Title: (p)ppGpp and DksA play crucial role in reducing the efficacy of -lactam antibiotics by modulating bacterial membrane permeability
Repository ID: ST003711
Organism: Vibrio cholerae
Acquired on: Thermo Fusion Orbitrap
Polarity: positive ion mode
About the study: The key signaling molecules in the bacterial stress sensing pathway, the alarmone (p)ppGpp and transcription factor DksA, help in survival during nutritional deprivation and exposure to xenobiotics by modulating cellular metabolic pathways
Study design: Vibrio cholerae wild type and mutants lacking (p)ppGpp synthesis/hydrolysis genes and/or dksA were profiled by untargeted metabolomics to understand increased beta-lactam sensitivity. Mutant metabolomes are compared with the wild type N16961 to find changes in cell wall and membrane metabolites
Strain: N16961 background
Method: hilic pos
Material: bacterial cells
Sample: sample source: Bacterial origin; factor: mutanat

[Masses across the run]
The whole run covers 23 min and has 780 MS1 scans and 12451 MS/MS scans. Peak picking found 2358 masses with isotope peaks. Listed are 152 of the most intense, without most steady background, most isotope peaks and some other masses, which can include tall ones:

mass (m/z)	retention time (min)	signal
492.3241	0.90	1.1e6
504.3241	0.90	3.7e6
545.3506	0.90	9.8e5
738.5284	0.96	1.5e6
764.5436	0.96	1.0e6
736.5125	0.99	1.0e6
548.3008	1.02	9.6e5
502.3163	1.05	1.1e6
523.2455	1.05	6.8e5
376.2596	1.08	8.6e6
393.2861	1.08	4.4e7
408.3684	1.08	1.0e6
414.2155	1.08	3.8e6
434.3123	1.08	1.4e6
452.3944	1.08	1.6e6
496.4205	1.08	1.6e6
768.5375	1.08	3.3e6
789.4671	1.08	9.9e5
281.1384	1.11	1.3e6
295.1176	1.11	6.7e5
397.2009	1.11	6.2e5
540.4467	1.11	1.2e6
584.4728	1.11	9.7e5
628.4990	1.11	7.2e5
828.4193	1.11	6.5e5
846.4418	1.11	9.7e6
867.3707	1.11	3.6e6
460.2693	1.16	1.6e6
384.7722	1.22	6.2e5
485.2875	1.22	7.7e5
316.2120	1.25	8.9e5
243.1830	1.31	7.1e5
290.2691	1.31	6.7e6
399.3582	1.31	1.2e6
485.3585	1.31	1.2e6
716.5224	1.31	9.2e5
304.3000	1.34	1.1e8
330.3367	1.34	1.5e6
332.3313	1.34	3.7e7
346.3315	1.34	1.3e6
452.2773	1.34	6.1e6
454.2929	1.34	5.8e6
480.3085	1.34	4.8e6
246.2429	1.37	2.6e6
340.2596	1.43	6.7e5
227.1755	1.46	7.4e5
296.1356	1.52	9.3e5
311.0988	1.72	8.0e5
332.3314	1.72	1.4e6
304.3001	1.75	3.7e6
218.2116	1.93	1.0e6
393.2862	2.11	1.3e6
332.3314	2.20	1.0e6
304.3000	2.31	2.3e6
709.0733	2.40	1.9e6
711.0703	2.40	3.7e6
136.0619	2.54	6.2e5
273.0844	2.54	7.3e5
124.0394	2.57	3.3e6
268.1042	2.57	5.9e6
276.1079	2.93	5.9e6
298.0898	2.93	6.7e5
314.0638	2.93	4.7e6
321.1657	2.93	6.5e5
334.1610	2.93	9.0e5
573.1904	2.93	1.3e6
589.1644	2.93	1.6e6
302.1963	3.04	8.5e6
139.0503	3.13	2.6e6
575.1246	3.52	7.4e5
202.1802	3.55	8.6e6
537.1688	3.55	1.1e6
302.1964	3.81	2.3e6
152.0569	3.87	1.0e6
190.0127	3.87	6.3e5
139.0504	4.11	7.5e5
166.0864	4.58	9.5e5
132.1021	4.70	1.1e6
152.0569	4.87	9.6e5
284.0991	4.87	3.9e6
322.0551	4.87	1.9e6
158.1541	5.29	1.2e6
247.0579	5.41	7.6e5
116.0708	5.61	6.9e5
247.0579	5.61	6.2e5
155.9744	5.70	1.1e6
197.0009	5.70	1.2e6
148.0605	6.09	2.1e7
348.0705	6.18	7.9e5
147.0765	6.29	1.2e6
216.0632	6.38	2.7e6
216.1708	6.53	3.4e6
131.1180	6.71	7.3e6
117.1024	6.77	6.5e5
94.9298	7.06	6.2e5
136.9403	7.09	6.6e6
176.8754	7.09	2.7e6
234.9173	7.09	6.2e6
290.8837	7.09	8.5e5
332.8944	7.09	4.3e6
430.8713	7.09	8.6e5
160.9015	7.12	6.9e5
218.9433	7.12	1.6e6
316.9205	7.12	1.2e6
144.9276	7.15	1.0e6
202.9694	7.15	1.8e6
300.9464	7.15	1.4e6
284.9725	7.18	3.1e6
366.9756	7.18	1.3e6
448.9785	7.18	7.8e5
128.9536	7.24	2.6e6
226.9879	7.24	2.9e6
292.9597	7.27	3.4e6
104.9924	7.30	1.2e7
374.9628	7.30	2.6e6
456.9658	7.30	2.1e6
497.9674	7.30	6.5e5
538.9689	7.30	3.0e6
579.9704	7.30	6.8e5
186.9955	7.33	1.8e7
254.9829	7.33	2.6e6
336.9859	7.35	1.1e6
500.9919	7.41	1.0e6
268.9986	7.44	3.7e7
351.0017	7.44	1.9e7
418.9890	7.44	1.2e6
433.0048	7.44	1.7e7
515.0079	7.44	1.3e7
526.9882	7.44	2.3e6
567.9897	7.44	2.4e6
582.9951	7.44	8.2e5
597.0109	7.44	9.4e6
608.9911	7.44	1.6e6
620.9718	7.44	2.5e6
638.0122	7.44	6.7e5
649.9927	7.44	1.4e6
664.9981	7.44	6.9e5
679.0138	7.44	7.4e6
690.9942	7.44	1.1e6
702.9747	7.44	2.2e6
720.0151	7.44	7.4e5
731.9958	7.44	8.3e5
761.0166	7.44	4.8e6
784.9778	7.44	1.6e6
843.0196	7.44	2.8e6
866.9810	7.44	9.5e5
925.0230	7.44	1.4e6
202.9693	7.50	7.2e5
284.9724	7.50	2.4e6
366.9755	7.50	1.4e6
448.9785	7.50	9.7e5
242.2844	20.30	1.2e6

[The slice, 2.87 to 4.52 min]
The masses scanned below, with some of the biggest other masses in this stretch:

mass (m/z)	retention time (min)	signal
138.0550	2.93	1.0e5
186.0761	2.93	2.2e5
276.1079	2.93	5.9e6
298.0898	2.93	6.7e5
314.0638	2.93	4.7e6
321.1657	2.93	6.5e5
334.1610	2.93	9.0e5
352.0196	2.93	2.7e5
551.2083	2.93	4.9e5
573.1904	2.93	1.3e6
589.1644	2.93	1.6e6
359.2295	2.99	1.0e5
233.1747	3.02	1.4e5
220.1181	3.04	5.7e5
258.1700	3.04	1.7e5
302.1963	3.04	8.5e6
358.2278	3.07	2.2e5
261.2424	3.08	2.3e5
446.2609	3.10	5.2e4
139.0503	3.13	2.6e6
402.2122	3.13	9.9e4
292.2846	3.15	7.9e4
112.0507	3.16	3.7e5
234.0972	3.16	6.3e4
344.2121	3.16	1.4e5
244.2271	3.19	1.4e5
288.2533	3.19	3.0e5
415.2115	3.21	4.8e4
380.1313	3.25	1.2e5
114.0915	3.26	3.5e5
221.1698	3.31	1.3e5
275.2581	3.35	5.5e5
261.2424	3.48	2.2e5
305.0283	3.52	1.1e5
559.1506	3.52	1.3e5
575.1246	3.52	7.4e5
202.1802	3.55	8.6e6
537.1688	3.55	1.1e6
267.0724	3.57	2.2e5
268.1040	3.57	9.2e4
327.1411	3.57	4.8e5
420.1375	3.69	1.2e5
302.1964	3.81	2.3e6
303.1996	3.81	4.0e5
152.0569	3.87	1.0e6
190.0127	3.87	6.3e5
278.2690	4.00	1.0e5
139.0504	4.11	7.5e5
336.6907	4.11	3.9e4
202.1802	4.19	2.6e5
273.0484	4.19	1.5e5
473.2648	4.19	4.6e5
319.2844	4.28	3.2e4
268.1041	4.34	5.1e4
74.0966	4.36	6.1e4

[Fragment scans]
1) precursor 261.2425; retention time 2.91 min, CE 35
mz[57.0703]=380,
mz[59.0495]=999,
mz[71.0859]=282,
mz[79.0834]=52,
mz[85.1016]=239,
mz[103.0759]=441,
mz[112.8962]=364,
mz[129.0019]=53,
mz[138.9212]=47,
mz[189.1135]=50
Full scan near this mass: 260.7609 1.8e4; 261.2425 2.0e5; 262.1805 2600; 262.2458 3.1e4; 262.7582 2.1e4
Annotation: C15H33O3+; most likely C15H32O3 as [M+H]+. No structure assigned. (p = 0.97). Likely class: Organooxygen compounds.
Possible structures for C15H32O3 [M+H]+ (probability): 1-[2-(2-methoxyethoxy)ethoxy]decane, CCCCCCCCCCOCCOCCOC: 45%; not listed: 55%
Annotated peaks: 57.0703 C4H9+; 59.0495 C3H7O+; 71.0859 C5H11+; 85.1016 C6H13+; 103.0759 C5H11O2+

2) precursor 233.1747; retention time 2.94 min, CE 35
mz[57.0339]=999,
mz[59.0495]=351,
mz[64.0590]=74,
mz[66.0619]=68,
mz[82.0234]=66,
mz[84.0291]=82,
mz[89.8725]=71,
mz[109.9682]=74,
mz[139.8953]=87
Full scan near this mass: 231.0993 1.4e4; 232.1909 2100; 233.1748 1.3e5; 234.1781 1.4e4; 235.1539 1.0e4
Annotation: The ion is C12H25O4+. (p = 0.91).
Possible structures for C12H24O4 [M+H]+ (probability): CC=COCC(C)OCC(C)OCC(C)O: 5%; CC=COC(C)COCC(C)OCC(C)O (in silico): 5%; not listed: 90%
Annotated peaks: 57.0339 C3H5O+; 59.0495 C3H7O+

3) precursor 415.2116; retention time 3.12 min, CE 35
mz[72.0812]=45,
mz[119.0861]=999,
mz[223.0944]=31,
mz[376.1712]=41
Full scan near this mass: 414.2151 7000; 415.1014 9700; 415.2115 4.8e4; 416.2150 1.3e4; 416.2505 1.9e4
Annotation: Ion formula probably C24H31O6+. (p = 0.64).
Annotated peaks: 119.0861 C9H11+

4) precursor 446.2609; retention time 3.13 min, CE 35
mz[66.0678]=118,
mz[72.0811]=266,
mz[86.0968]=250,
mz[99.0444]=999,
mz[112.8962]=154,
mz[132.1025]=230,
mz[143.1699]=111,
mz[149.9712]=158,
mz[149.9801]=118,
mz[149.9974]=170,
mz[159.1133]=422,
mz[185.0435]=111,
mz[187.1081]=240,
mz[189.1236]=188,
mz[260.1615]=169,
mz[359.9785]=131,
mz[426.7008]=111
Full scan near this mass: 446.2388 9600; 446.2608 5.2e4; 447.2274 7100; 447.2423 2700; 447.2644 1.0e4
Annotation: C19H36N5O7+; most likely C19H35N5O7 as [M+H]+. No structure assigned. (p = 0.91).
Annotated peaks: 72.0811 C4H10N+; 86.0968 C5H12N+; 99.0444 C5H7O2+; 132.1025 C6H14NO2+; 159.1133 C7H15N2O2+; 185.0435 C6H7N3O4+•; 187.1081 C8H15N2O3+; 189.1236 C8H17N2O3+; 260.1615 C11H22N3O4+

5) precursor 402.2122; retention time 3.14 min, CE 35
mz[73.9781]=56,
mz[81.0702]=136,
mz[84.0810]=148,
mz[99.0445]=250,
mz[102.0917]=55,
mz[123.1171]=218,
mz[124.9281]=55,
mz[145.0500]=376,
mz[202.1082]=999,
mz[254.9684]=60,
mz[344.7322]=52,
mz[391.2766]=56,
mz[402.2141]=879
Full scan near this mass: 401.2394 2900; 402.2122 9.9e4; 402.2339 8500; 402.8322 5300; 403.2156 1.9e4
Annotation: C19H32NO8+; most likely C19H31NO8 as [M+H]+. No structure assigned. (p = 0.95).
Possible structures for C19H31NO8 [M+H]+ (probability): CC1(C)CC(OC(=O)CCC(=O)O)CC(C)(C)N1CCOC(=O)CCC(=O)O (in silico): 22%; not listed: 78%
Annotated peaks: 81.0702 C6H9+; 84.0810 C5H10N+; 99.0445 C5H7O2+; 102.0917 C5H12NO+; 123.1171 C9H15+; 145.0500 C6H9O4+; 202.1082 C9H16NO4+; 402.2141 C19H32NO8+ precursor

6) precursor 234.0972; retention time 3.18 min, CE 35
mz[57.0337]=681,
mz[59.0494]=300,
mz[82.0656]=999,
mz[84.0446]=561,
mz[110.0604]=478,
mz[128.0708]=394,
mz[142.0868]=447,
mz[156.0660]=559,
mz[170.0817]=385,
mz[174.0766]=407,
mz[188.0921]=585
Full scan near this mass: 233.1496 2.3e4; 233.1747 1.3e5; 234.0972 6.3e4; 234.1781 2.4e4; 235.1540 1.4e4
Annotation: C9H16NO6+; most likely C9H15NO6 as [M+H]+. No structure assigned. (p = 0.97). Likely class: Carboxylic acids and derivatives.
Possible structures for C9H15NO6 [M+H]+ (probability): COC(=O)C(C)NC(CCC(=O)O)C(=O)O (in silico): 15%; not listed: 85%
Annotated peaks: 57.0337 C3H5O+; 59.0494 C3H7O+; 82.0656 C5H8N+; 84.0446 C4H6NO+; 110.0604 C6H8NO+; 128.0708 C6H10NO2+; 142.0868 C7H12NO2+ (loss of C2H4O4); 156.0660 C7H10NO3+ (loss of C2H6O3); 170.0817 C8H12NO3+ (loss of CH2O2 + H2O); 174.0766 C7H12NO4+ (loss of C2H4O2); 188.0921 C8H14NO4+ (loss of CH2O2)

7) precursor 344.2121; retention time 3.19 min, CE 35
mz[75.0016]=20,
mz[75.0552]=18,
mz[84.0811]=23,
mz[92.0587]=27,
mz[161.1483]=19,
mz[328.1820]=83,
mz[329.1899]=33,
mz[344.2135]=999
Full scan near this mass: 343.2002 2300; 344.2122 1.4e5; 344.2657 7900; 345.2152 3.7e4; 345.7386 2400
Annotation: Ion formula probably C23H26N3+. (p = 0.57).
Possible structures for C23H25N3 [M+H]+ (probability): Methyl violet 2B free base, CN(C)c1ccc(C(=C2C=CC(=N)C=C2)c2ccc(N(C)C)cc2)cc1: 46%; not listed: 54%
Annotated peaks: 84.0811 C5H10N+; 328.1820 C22H22N3+ (loss of CH4); 329.1899 C22H23N3+•; 344.2135 C23H26N3+ precursor

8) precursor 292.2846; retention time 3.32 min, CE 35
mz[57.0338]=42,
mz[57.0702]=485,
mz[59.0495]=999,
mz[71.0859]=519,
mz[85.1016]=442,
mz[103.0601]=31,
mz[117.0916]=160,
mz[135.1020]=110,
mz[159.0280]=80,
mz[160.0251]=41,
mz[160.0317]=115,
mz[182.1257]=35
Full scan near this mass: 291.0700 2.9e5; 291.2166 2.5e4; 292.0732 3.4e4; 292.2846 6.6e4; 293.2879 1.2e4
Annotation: C16H38NO3+; most likely C16H34O3 as [M+NH4]+. No structure assigned. (p = 0.94).
Annotated peaks: 57.0338 C3H5O+; 57.0702 C4H9+; 59.0495 C3H7O+; 71.0859 C5H11+; 85.1016 C6H13+; 117.0916 C6H13O2+; 135.1020 C6H15O3+

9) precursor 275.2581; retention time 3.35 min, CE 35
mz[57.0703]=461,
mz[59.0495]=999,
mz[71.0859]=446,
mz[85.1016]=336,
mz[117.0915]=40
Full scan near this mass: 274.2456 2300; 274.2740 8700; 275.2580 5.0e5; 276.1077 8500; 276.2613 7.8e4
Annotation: C16H35O3+; most likely C16H34O3 as [M+H]+. No structure assigned. (p = 0.99).
Possible structures for C16H34O3 [M+H]+ (probability): 1-(1-decoxypropan-2-yloxy)propan-2-ol, CCCCCCCCCCOCC(C)OCC(C)O: 11%; CC(C)CCCC(C)CCOCC(C)OCC(C)O (in silico): 8%; not listed: 81%
Annotated peaks: 57.0703 C4H9+; 59.0495 C3H7O+; 71.0859 C5H11+; 85.1016 C6H13+; 117.0915 C6H13O2+

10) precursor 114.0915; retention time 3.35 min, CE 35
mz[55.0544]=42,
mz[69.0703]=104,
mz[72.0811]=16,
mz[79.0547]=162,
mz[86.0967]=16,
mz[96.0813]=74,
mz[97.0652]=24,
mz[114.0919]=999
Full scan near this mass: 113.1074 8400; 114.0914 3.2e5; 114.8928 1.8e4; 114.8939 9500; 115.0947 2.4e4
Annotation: The ion is C6H12NO+. (p = 1.00).
Annotated peaks: 55.0544 C4H7+ (loss of C2H5NO); 69.0703 C5H9+ (loss of CH3NO); 72.0811 C4H10N+ (loss of C2H2O); 79.0547 C6H7+ (loss of H2O + NH3); 86.0967 C5H12N+ (loss of CO); 96.0813 C6H10N+ (loss of H2O); 97.0652 C6H9O+ (loss of NH3); 114.0919 C6H12NO+ precursor

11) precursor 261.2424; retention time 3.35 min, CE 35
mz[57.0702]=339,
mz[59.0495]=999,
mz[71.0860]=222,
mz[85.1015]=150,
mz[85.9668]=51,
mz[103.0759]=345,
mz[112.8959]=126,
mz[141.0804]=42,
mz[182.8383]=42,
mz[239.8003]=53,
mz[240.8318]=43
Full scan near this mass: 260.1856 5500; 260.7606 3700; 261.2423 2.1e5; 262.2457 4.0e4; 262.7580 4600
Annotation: C15H33O3+; most likely C15H32O3 as [M+H]+. No structure assigned. (p = 0.97).
Possible structures for C15H32O3 [M+H]+ (probability): 1-[2-(2-methoxyethoxy)ethoxy]decane, CCCCCCCCCCOCCOCCOC: 45%; not listed: 55%
Annotated peaks: 57.0702 C4H9+; 59.0495 C3H7O+; 71.0860 C5H11+; 85.1015 C6H13+; 103.0759 C5H11O2+

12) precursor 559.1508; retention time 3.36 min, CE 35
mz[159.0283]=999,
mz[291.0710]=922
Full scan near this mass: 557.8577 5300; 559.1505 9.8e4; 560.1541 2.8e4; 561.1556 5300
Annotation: The ion is C20H24N8NaO10+. Another ion of the same compound would help confirm this. (p = 0.96).
Annotated peaks: 159.0283 C5H4N4NaO+

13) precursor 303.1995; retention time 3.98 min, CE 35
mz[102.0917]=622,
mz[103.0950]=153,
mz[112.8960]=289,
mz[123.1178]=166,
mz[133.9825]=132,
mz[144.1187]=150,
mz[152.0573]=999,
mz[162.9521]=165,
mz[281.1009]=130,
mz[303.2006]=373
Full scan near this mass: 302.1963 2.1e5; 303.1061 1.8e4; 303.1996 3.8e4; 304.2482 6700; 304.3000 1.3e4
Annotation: The ion is C15H28NO5+. What was isolated is the M+1 isotope of that ion.

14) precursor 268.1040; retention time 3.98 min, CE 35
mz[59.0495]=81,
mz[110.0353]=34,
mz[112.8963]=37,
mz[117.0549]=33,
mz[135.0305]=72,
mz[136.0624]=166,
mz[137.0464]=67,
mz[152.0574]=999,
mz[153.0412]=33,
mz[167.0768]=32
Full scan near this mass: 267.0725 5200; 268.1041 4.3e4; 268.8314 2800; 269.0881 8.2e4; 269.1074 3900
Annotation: [M+H]+ of C10H13N5O4; best candidate, uncertain: 2'-Deoxyguanosine, N=c1nc(O)c2ncn(C3CC(O)C(CO)O3)c2[nH]1. (p = 0.57). Likely class: Purine nucleosides.
Possible structures for C10H13N5O4 [M+H]+ (probability): 2'-Deoxyguanosine, N=c1nc(O)c2ncn(C3CC(O)C(CO)O3)c2[nH]1: 57%; not listed: 43%
Annotated peaks: 59.0495 C3H7O+; 135.0305 C5H3N4O+; 136.0624 C5H6N5+; 137.0464 C5H5N4O+; 152.0574 C5H6N5O+

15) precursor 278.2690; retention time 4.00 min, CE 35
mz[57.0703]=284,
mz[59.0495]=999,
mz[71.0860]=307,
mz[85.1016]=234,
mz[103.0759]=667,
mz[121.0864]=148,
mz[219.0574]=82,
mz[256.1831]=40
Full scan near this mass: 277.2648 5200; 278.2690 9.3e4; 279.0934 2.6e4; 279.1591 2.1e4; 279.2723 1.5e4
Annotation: Tentatively 1-[2-(2-methoxyethoxy)ethoxy]decane, CCCCCCCCCCOCCOCCOC or a related isomer (C15H32O3, [M+NH4]+). (p = 0.52).
Annotated peaks: 57.0703 C4H9+; 59.0495 C3H7O+; 71.0860 C5H11+; 85.1016 C6H13+; 103.0759 C5H11O2+; 121.0864 C5H13O3+

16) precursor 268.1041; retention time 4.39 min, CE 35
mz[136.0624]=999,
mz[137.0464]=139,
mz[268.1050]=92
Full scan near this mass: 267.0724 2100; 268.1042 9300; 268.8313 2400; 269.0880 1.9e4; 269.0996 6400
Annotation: [M+H]+ of C10H13N5O4: Adenosine, Nc1ncnc2c1ncn2C1OC(CO)C(O)C1O. (p = 0.92). Likely class: Purine nucleosides.
Possible structures for C10H13N5O4 [M+H]+ (probability): Adenosine, Nc1ncnc2c1ncn2C1OC(CO)C(O)C1O: 92%; not listed: 8%
Annotated peaks: 136.0624 C5H6N5+ protonated adenine; 137.0464 C5H5N4O+; 268.1050 C10H14N5O4+ precursor

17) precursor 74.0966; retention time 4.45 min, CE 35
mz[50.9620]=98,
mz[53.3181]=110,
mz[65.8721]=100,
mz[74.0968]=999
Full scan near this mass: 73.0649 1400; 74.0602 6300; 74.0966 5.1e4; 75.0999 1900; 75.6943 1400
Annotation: Ion formula probably C4H12N+. This scan alone may not settle the call.

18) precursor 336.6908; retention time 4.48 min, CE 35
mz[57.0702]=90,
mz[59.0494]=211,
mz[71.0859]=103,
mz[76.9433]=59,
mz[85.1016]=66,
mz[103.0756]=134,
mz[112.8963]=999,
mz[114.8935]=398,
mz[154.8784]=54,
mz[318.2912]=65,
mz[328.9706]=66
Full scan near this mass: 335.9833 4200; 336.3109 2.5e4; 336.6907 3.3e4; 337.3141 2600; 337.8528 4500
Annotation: Reads as inorganic or metal-containing ion. (p = 0.80)

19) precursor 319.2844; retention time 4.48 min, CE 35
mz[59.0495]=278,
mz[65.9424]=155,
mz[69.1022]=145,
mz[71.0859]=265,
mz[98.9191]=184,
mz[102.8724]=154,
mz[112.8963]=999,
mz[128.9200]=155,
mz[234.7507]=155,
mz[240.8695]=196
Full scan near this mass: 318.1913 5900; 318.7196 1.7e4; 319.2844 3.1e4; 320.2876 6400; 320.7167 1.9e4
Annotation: Not annotated.

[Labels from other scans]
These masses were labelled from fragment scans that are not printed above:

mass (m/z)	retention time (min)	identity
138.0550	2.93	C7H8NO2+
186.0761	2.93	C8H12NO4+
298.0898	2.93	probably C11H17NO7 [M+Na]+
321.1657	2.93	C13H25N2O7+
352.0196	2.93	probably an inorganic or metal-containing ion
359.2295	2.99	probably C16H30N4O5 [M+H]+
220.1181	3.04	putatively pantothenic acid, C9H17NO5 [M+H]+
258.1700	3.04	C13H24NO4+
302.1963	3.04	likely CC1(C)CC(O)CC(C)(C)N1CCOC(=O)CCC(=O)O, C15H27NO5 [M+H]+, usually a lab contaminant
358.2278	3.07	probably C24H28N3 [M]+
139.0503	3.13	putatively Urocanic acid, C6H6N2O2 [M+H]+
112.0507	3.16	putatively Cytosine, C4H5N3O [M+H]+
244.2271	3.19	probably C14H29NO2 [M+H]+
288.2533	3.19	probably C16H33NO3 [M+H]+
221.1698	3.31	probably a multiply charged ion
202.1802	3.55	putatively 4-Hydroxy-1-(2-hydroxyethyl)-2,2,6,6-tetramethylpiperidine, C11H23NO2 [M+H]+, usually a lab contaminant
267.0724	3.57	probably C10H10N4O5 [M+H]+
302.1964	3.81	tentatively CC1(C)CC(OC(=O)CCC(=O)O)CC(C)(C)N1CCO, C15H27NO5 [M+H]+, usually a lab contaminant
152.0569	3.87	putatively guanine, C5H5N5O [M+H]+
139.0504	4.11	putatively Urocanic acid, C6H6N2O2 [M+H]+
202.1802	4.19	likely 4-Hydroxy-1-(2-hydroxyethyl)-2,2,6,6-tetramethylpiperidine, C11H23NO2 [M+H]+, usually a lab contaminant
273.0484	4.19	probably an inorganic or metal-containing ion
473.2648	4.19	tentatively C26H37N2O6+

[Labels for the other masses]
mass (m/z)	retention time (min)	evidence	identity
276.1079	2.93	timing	probably [M+H]+ of the molecule that gives 298.0898 (C11H17NO7)
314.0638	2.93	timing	probably [M+K]+ of the molecule that gives 298.0898 (C11H17NO7)
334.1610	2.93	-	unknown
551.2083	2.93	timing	probably [2M+H]+ of the molecule that gives 298.0898 (C11H17NO7)
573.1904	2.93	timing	probably [2M+Na]+ of the molecule that gives 298.0898 (C11H17NO7)
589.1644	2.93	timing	probably [2M+K]+ of the molecule that gives 298.0898 (C11H17NO7)
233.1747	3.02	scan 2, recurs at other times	C12H25O4+ (perhaps background, or a peak's tail)
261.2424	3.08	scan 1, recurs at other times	probably C15H32O3 [M+H]+ (perhaps background, or a peak's tail)
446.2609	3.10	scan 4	probably C19H35N5O7 [M+H]+
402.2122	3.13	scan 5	probably C19H31NO8 [M+H]+
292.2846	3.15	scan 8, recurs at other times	probably C16H34O3 [M+NH4]+ (perhaps background, or a peak's tail)
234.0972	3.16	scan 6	probably C9H15NO6 [M+H]+
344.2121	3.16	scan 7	tentatively C23H26N3+
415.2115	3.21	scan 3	tentatively C24H31O6+
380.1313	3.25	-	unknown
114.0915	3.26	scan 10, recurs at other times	C6H12NO+ (perhaps background, or a peak's tail)
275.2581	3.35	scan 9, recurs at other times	probably C16H34O3 [M+H]+ (perhaps background, or a peak's tail)
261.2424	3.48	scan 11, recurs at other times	probably C15H32O3 [M+H]+ (perhaps background, or a peak's tail)
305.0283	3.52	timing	probably [M+K]+ of the molecule that gives 267.0724 (C10H10N4O5)
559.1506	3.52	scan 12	probably C20H24N8NaO10+, which with 537.1688 and 575.1246 fits [M+Na]+ of C20H24N8O10
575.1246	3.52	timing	probably [M+K]+ of the molecule that gives 559.1506 (C20H24N8O10)
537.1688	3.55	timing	probably [M+H]+ of the molecule that gives 559.1506 (C20H24N8O10)
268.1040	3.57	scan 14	tentatively 2'-Deoxyguanosine, C10H13N5O4 [M+H]+
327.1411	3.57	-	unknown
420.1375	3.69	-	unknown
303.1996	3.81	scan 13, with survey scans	probably an isotope peak of 302.1964
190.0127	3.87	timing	probably [M+K]+ of the molecule that gives 152.0569 (putatively guanine)
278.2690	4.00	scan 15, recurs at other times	tentatively 1-[2-(2-methoxyethoxy)ethoxy]decane or an isomer, C15H32O3 [M+NH4]+, usually a lab contaminant (perhaps background, or a peak's tail)
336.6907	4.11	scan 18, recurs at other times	probably an inorganic or metal-containing ion (perhaps background, or a peak's tail)
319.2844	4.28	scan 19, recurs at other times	unknown (perhaps background, or a peak's tail)
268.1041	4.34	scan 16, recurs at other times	Adenosine, C10H13N5O4 [M+H]+ (perhaps background, or a peak's tail)
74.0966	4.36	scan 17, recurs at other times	tentatively C4H12N+ (perhaps background, or a peak's tail)

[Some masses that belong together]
- At 2.93 min, 6 masses probably come from one molecule, C11H17NO7: 298.0898 [M+Na]+, 276.1079 [M+H]+, 314.0638 [M+K]+, 551.2083 [2M+H]+, 573.1904 [2M+Na]+ and 589.1644 [2M+K]+.
- At 3.52 min, 3 masses probably come from one molecule, C20H24N8O10: 559.1506 [M+Na]+, 537.1688 [M+H]+ and 575.1246 [M+K]+.
- At 3.57 min, 2 masses probably come from one molecule, C10H10N4O5: 267.0724 [M+H]+ and 305.0283 [M+K]+.
- At 3.87 min, 2 masses probably come from one molecule, putatively guanine (C5H5N5O): 152.0569 [M+H]+ and 190.0127 [M+K]+.